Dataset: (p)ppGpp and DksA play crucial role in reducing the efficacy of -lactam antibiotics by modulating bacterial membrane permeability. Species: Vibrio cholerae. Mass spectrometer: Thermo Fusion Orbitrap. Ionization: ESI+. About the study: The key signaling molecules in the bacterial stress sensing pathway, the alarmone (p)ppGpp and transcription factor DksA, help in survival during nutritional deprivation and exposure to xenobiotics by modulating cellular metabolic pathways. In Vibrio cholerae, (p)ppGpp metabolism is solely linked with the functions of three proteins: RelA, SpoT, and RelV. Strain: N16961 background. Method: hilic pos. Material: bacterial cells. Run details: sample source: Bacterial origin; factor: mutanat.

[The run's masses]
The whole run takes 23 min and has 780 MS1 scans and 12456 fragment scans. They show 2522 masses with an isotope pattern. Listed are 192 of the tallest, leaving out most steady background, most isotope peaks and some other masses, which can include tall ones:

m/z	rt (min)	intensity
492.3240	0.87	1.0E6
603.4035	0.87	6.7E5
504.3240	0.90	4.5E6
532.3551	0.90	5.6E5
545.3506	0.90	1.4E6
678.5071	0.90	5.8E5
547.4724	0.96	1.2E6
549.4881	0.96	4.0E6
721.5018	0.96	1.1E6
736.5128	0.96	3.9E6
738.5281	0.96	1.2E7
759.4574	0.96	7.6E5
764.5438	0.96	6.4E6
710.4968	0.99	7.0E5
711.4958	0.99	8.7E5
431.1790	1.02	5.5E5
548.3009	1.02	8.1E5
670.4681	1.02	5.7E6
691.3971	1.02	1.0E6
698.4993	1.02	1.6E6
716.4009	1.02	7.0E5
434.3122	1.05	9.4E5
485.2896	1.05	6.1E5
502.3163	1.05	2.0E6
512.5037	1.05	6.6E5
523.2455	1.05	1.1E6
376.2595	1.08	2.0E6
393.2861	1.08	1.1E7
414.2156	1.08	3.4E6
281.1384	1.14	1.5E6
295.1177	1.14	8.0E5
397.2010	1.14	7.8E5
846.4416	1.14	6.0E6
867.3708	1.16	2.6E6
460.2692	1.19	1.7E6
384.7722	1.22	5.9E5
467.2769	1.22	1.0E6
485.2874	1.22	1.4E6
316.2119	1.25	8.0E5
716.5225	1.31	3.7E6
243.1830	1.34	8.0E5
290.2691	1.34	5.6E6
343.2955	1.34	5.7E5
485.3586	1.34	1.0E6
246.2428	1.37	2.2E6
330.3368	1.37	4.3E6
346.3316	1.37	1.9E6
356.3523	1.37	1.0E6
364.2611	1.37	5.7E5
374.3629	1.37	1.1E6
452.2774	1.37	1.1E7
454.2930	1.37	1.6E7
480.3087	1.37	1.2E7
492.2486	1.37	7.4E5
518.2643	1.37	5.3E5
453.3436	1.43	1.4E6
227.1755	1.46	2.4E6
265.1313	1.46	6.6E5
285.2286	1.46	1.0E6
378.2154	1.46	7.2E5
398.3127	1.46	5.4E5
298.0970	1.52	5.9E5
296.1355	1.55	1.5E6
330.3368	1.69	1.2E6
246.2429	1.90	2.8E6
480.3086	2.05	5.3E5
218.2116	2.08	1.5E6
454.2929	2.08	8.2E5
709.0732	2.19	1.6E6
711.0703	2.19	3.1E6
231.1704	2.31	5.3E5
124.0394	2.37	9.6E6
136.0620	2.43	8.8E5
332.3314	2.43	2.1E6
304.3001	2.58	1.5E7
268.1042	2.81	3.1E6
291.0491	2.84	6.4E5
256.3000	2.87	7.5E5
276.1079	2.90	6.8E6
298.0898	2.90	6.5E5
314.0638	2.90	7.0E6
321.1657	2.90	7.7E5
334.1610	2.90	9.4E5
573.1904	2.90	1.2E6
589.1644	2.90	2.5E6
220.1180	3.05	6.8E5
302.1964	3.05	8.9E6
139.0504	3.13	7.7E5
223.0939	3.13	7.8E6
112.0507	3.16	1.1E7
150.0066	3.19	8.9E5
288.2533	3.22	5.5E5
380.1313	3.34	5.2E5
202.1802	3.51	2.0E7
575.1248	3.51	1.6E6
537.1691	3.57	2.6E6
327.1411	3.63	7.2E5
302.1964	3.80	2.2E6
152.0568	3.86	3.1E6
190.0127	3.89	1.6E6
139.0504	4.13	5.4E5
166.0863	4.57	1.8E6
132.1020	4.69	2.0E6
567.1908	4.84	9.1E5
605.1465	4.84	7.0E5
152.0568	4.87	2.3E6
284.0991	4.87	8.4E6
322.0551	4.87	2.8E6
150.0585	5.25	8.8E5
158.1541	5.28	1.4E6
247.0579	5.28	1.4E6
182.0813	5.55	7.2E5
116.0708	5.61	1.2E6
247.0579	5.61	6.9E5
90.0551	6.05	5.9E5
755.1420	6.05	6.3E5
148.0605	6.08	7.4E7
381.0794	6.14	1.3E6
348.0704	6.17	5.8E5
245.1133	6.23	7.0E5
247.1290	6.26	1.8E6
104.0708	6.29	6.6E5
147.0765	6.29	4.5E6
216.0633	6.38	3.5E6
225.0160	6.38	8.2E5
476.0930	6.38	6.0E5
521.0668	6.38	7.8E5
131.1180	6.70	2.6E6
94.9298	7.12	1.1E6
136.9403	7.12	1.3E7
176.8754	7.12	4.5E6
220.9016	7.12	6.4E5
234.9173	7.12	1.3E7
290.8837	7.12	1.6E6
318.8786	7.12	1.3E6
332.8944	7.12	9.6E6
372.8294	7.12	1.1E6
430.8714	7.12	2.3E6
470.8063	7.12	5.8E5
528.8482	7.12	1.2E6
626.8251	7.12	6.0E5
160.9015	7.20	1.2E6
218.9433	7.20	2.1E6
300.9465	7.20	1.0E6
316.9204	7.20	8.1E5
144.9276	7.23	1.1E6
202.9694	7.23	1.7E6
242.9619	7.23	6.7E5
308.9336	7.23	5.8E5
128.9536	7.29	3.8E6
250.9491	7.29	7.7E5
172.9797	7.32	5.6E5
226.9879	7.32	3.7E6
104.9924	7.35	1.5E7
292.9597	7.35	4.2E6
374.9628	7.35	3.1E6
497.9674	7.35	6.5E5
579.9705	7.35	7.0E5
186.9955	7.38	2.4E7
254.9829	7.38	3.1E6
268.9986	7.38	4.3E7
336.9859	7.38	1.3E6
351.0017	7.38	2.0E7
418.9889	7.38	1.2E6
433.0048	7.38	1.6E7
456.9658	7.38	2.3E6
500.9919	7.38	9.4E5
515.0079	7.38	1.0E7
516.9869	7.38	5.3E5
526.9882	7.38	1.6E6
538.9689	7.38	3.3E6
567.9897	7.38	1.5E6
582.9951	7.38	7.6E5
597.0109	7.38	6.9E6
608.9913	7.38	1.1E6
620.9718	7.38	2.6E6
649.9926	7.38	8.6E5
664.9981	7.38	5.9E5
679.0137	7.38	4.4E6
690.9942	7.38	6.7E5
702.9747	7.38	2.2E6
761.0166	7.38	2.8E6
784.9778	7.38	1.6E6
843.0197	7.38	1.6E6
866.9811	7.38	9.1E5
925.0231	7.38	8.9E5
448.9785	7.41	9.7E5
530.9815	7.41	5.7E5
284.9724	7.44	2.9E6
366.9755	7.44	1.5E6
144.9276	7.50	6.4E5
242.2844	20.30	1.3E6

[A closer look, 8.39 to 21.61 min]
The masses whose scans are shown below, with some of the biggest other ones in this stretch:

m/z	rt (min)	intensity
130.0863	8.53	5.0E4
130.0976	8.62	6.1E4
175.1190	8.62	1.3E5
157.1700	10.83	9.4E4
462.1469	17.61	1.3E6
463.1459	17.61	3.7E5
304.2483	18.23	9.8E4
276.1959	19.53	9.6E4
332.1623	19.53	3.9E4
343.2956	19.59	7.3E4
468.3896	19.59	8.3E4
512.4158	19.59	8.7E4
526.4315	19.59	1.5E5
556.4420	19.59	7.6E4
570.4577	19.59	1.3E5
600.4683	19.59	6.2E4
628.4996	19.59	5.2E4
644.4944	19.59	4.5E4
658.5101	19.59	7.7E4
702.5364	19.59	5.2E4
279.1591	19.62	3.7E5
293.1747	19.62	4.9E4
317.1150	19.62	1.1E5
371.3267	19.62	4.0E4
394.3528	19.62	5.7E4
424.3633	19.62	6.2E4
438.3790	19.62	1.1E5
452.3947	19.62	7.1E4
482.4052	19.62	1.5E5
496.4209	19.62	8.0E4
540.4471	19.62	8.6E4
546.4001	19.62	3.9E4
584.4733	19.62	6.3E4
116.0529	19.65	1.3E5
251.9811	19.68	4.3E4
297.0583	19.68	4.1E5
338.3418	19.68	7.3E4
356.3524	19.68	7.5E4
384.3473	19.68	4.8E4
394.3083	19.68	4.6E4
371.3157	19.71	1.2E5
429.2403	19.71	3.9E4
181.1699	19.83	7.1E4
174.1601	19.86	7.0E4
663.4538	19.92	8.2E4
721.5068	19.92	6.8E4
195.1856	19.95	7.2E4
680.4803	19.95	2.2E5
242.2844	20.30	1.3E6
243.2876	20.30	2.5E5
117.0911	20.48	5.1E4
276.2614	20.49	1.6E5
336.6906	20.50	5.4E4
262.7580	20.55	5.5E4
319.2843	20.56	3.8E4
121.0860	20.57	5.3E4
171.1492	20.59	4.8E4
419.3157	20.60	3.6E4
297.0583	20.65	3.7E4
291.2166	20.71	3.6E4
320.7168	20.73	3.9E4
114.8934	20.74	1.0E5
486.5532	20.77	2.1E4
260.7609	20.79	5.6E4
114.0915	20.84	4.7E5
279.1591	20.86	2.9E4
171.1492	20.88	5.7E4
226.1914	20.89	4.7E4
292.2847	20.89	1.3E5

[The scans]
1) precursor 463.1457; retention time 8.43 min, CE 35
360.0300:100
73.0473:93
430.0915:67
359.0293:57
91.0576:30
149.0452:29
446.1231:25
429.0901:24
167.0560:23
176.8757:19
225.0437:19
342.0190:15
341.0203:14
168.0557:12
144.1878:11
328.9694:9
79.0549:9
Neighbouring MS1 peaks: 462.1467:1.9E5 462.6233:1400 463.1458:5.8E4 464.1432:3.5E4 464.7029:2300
Likely siloxane background ion.

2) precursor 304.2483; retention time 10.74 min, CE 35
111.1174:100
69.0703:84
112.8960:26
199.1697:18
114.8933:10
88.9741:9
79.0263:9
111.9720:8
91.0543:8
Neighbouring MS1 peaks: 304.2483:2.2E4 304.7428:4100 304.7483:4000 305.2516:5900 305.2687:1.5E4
Assigned ions: 199.1697 C12H23O2+, 111.1174 C8H15+, 91.0543 C7H7+, 69.0703 C5H9+. Likely 2,2,4-Trimethyl-1,3-pentadienol diisobutyrate, CC(C)C(=O)OCC(C)(C)C(OC(=O)C(C)C)C(C)C (C16H30O4, [M+NH4]+). Class: Carboxylic acids and derivatives.
Possible structures for C16H30O4 [M+NH4]+ (probability): 89% 2,2,4-Trimethyl-1,3-pentadienol diisobutyrate, CC(C)C(=O)OCC(C)(C)C(OC(=O)C(C)C)C(C)C | 11% not listed

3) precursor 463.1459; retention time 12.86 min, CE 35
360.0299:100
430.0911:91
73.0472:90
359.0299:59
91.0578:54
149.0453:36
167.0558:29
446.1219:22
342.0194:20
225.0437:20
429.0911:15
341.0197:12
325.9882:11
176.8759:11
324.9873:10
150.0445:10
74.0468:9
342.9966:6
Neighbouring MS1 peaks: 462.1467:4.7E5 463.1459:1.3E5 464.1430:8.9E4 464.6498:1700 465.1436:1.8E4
Likely siloxane background ion.

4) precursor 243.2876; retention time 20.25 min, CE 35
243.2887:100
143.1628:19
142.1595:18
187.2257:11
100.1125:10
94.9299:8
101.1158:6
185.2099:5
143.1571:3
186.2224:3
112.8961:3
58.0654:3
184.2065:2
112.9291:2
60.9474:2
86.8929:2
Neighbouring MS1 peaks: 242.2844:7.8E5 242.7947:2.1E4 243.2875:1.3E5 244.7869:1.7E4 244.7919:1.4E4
Neutral losses: C4H8 to 187.2257. Composition C16H36N+; not identified further. What was isolated is the M+1 isotope of that ion.

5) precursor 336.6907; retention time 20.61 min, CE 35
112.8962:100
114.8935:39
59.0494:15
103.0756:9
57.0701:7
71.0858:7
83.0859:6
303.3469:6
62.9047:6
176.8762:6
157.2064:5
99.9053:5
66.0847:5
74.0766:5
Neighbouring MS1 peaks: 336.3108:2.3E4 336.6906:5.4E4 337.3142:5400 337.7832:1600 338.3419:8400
Likely inorganic or metal-containing ion.

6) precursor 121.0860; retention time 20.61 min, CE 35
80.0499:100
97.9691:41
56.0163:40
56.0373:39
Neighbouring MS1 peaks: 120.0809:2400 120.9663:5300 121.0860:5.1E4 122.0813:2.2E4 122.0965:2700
Ion C5H13O3+, likely [M+H]+ of C5H12O3; structure open. Much of the strong signal is not assigned to this ion.

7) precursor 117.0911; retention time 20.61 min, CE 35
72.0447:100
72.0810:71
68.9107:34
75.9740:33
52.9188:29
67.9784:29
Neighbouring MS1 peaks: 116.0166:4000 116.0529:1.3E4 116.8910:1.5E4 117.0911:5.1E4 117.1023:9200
Ion C6H13O2+, likely [M+H]+ of C6H12O2; structure open. Much of the strong signal is not assigned to this ion.

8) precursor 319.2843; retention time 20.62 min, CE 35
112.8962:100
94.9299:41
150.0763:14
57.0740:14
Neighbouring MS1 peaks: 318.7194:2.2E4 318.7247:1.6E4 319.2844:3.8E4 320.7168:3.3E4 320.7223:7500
Best ion formula, uncertain: C18H39O4+. Another ion of the same compound would help confirm this. Much of the strong signal is not assigned to this ion. The spectrum may be mixed.

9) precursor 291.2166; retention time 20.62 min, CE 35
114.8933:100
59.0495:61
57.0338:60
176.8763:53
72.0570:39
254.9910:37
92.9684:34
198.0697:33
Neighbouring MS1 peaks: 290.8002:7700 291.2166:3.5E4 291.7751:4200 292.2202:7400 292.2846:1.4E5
Fragments: 59.0495 C3H7O+, 57.0338 C3H5O+. Best ion formula, uncertain: C15H31O5+. Much of the strong signal is not assigned to this ion.

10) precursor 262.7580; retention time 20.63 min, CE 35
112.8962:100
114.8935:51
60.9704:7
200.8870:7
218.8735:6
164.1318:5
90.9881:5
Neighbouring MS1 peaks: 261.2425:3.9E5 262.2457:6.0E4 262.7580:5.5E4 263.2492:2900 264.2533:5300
Likely inorganic or metal-containing ion. The spectrum may be mixed.

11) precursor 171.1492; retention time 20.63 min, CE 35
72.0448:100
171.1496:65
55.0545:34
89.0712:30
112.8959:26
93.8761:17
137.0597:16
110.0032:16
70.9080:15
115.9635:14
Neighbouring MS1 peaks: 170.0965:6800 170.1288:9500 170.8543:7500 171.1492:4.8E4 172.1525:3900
[M+H]+ of C9H18N2O; best candidate, uncertain: 3-Cyclohexyl-1,1-dimethylurea, CN(C)C(=O)NC1CCCCC1. This scan alone may not settle the call.
Possible structures for C9H18N2O [M+H]+ (probability): 56% 3-Cyclohexyl-1,1-dimethylurea, CN(C)C(=O)NC1CCCCC1 | 4% N,N,4,4,6-pentamethyl-5,6-dihydro-1,3-oxazin-2-amine, CC1CC(C)(C)N=C(N(C)C)O1 | 40% not listed

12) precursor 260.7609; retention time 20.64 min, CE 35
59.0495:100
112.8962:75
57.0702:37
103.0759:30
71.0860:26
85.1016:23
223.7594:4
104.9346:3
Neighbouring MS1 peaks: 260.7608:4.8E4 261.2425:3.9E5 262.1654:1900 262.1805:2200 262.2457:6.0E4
Formula: undetermined. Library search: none. The spectrum may be mixed.

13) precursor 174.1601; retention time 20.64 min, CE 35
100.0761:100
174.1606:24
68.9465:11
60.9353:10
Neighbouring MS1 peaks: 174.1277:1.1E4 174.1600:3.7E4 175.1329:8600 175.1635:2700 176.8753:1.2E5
Ion C8H20N3O+, likely [M+H]+ of C8H19N3O; structure open. Class: Carboxylic acids and derivatives.

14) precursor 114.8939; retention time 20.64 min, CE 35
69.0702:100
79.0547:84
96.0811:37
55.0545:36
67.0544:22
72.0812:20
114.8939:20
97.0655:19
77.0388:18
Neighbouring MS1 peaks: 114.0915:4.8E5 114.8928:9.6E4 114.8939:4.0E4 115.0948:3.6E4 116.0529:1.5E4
Formula: undetermined. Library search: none.

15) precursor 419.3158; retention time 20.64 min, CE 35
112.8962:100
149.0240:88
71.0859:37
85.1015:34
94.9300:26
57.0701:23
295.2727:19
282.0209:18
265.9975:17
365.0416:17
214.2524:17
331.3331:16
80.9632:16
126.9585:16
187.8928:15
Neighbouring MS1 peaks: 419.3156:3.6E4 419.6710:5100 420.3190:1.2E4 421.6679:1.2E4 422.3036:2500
Best ion formula, uncertain: C26H43O4+. This scan alone may not settle the call. Much of the strong signal is not assigned to this ion.

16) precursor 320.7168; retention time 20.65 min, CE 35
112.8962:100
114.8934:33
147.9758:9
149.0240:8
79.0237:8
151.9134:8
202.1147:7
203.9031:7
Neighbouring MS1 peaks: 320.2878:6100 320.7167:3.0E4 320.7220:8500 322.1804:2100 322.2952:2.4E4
Likely inorganic or metal-containing ion. This scan alone may not settle the call.

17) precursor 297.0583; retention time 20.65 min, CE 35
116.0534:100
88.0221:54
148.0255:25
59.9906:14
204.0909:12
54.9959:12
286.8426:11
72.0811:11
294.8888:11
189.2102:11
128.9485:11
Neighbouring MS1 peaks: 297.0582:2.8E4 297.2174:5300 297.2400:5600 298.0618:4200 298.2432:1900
Fragments: 116.0534 C5H10NS+, 88.0221 C3H6NS+. Best ion formula, uncertain: C9H17N2O5S2+.

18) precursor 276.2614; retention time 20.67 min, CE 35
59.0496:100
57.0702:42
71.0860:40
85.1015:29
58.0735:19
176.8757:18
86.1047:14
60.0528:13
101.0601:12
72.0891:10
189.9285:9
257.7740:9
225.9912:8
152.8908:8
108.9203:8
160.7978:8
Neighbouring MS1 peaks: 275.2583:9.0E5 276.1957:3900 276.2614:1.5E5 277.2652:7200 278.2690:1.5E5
Ion C16H35O3+, likely [M+H]+ of C16H34O3; structure open. What was isolated is the M+1 isotope of that ion.

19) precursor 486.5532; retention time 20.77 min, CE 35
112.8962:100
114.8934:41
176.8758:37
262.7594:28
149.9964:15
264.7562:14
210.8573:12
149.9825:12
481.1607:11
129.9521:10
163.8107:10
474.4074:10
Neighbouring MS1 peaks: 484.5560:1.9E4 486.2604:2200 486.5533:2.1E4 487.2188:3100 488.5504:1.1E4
Likely inorganic or metal-containing ion.

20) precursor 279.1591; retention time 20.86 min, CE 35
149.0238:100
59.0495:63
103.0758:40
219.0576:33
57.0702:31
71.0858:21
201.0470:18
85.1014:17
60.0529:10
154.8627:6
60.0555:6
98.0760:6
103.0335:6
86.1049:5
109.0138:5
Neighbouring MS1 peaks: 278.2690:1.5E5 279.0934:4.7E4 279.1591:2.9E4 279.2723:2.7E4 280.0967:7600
Assigned ions: 149.0238 C8H5O3+, 103.0758 C5H11O2+, 59.0495 C3H7O+. Composition C16H23O4+; not identified further. Class: Benzene and substituted derivatives.
Possible structures for C16H22O4 [M+H]+ (probability): 6% Dibutyl phthalate, CCCCOC(=O)c1ccccc1C(=O)OCCCC | 6% Diisobutyl phthalate, CC(C)COC(=O)c1ccccc1C(=O)OCC(C)C | 5% Octyl hydrogen phthalate, CCCCCCCCOC(=O)c1ccccc1C(=O)O | 83% not listed

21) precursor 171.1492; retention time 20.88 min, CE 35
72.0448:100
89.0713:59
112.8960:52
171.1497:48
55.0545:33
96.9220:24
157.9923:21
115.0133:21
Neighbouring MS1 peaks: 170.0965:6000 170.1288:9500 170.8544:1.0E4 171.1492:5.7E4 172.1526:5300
Ion C9H19N2O+, likely [M+H]+ of C9H18N2O; structure open.
Possible structures for C9H18N2O [M+H]+ (probability): 25% 3-Cyclohexyl-1,1-dimethylurea, CN(C)C(=O)NC1CCCCC1 | 75% not listed

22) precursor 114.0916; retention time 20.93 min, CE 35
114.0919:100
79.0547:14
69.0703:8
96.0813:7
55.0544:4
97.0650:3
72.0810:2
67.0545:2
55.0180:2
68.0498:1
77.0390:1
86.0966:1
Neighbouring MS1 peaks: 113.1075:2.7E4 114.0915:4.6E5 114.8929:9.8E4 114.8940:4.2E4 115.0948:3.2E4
Peaks explained: 79.0547 C6H7+, 69.0703 C5H9+. Composition C6H12NO+; not identified further.

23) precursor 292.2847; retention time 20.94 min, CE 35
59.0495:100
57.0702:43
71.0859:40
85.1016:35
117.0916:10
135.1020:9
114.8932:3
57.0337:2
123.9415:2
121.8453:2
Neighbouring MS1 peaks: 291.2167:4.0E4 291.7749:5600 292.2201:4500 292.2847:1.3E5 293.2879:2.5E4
Peaks explained: 71.0859 C5H11+, 59.0495 C3H7O+, 57.0702 C4H9+. Ion C16H38NO3+, likely [M+NH4]+ of C16H34O3; structure open.

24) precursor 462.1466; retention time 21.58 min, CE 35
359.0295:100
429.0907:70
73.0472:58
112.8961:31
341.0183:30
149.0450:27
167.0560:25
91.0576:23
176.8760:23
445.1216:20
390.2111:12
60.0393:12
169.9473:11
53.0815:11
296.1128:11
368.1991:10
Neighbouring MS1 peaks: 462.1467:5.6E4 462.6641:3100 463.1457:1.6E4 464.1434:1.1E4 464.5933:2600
Likely siloxane background ion.

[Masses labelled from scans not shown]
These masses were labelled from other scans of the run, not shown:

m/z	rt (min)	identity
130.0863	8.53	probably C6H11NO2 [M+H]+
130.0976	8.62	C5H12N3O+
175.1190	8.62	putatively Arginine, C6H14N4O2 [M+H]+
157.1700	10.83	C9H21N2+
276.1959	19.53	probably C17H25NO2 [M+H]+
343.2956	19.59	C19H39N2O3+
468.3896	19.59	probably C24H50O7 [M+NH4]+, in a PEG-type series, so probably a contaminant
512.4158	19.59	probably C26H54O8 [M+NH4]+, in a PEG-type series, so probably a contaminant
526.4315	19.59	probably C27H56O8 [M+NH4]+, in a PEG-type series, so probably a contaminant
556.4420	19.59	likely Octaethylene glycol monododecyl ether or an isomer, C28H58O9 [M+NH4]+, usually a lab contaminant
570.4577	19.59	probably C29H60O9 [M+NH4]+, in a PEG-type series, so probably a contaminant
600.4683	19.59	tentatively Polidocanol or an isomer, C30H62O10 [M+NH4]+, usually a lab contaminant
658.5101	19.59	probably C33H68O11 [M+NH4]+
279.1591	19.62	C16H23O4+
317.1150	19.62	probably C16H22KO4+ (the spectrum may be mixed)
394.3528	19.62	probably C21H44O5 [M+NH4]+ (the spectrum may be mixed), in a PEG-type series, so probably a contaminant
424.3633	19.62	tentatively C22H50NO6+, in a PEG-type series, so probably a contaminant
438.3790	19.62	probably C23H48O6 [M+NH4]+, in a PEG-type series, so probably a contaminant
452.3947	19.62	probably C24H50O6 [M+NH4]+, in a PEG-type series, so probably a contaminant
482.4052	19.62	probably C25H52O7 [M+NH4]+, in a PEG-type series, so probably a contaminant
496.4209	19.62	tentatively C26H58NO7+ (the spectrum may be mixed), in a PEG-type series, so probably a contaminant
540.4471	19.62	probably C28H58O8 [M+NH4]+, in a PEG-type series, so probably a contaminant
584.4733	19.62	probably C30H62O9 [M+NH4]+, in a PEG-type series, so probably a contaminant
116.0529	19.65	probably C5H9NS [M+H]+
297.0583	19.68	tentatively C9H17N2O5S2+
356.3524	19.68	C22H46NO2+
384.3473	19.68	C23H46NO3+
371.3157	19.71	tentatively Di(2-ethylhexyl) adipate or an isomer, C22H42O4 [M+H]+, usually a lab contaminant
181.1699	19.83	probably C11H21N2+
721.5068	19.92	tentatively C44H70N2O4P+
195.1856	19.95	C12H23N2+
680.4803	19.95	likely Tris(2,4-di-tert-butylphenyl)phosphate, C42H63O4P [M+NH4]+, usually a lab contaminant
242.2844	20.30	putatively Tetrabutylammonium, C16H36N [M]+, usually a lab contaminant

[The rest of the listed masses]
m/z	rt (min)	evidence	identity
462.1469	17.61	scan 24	probably a siloxane background ion
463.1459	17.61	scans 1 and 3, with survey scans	probably an isotope peak of 462.1469
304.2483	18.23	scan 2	likely 2,2,4-Trimethyl-1,3-pentadienol diisobutyrate, C16H30O4 [M+NH4]+, usually a lab contaminant
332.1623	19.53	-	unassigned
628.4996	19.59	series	likely a PEG-type polymer or detergent, in a series with steps of C2H4O
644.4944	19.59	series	likely a PEG-type polymer or detergent, in a series with steps of C2H4O
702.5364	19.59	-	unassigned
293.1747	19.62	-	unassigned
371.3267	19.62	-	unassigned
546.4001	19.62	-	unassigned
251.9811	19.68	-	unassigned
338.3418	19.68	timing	probably [M+H-H2O]+ of the molecule that gives 356.3524 (C22H45NO2)
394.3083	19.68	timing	probably [M+K]+ of the molecule that gives 356.3524 (C22H45NO2)
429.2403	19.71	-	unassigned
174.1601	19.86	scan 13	probably C8H19N3O [M+H]+
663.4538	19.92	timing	probably [M+H]+ of the molecule that gives 680.4803 (likely Tris(2,4-di-tert-butylphenyl)phosphate), usually a lab contaminant
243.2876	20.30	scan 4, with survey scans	probably an isotope peak of 242.2844
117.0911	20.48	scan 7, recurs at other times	probably C6H12O2 [M+H]+ (the spectrum may be mixed) (perhaps background, or a peak's tail)
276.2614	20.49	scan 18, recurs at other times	perhaps an isotope peak of C16H35O3+ (perhaps background, or a peak's tail)
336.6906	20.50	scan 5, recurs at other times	probably an inorganic or metal-containing ion (perhaps background, or a peak's tail)
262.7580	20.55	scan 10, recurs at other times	probably an inorganic or metal-containing ion (perhaps background, or a peak's tail)
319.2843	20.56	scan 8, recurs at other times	tentatively C18H39O4+ (the spectrum may be mixed) (perhaps background, or a peak's tail)
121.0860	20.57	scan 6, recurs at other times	probably C5H12O3 [M+H]+ (the spectrum may be mixed) (perhaps background, or a peak's tail)
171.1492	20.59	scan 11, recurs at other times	tentatively 3-Cyclohexyl-1,1-dimethylurea, C9H18N2O [M+H]+ (perhaps background, or a peak's tail)
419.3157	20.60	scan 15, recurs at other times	tentatively C26H43O4+ (the spectrum may be mixed) (perhaps background, or a peak's tail)
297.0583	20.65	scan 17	tentatively C9H17N2O5S2+
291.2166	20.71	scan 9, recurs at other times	tentatively C15H31O5+ (the spectrum may be mixed) (perhaps background, or a peak's tail)
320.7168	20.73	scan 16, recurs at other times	probably an inorganic or metal-containing ion (perhaps background, or a peak's tail)
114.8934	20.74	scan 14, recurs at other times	unassigned (perhaps background, or a peak's tail)
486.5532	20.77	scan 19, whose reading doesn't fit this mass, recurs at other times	unassigned (perhaps background, or a peak's tail)
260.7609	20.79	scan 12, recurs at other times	unassigned (perhaps background, or a peak's tail)
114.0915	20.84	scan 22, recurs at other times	C6H12NO+ (perhaps background, or a peak's tail)
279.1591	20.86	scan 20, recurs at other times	C16H23O4+ (perhaps background, or a peak's tail)
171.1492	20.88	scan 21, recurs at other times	probably C9H18N2O [M+H]+ (perhaps background, or a peak's tail)
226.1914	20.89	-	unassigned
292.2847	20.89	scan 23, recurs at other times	probably C16H34O3 [M+NH4]+ (perhaps background, or a peak's tail)

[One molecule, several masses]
- At 19.68 min, 3 masses probably come from one molecule, C22H45NO2: 356.3524 [M+H]+, 394.3083 [M+K]+ and 338.3418 [M+H-H2O]+.
- At 19.95 min, 2 masses probably come from one molecule, likely Tris(2,4-di-tert-butylphenyl)phosphate (C42H63O4P), usually a lab contaminant: 680.4803 [M+NH4]+ and 663.4538 [M+H]+.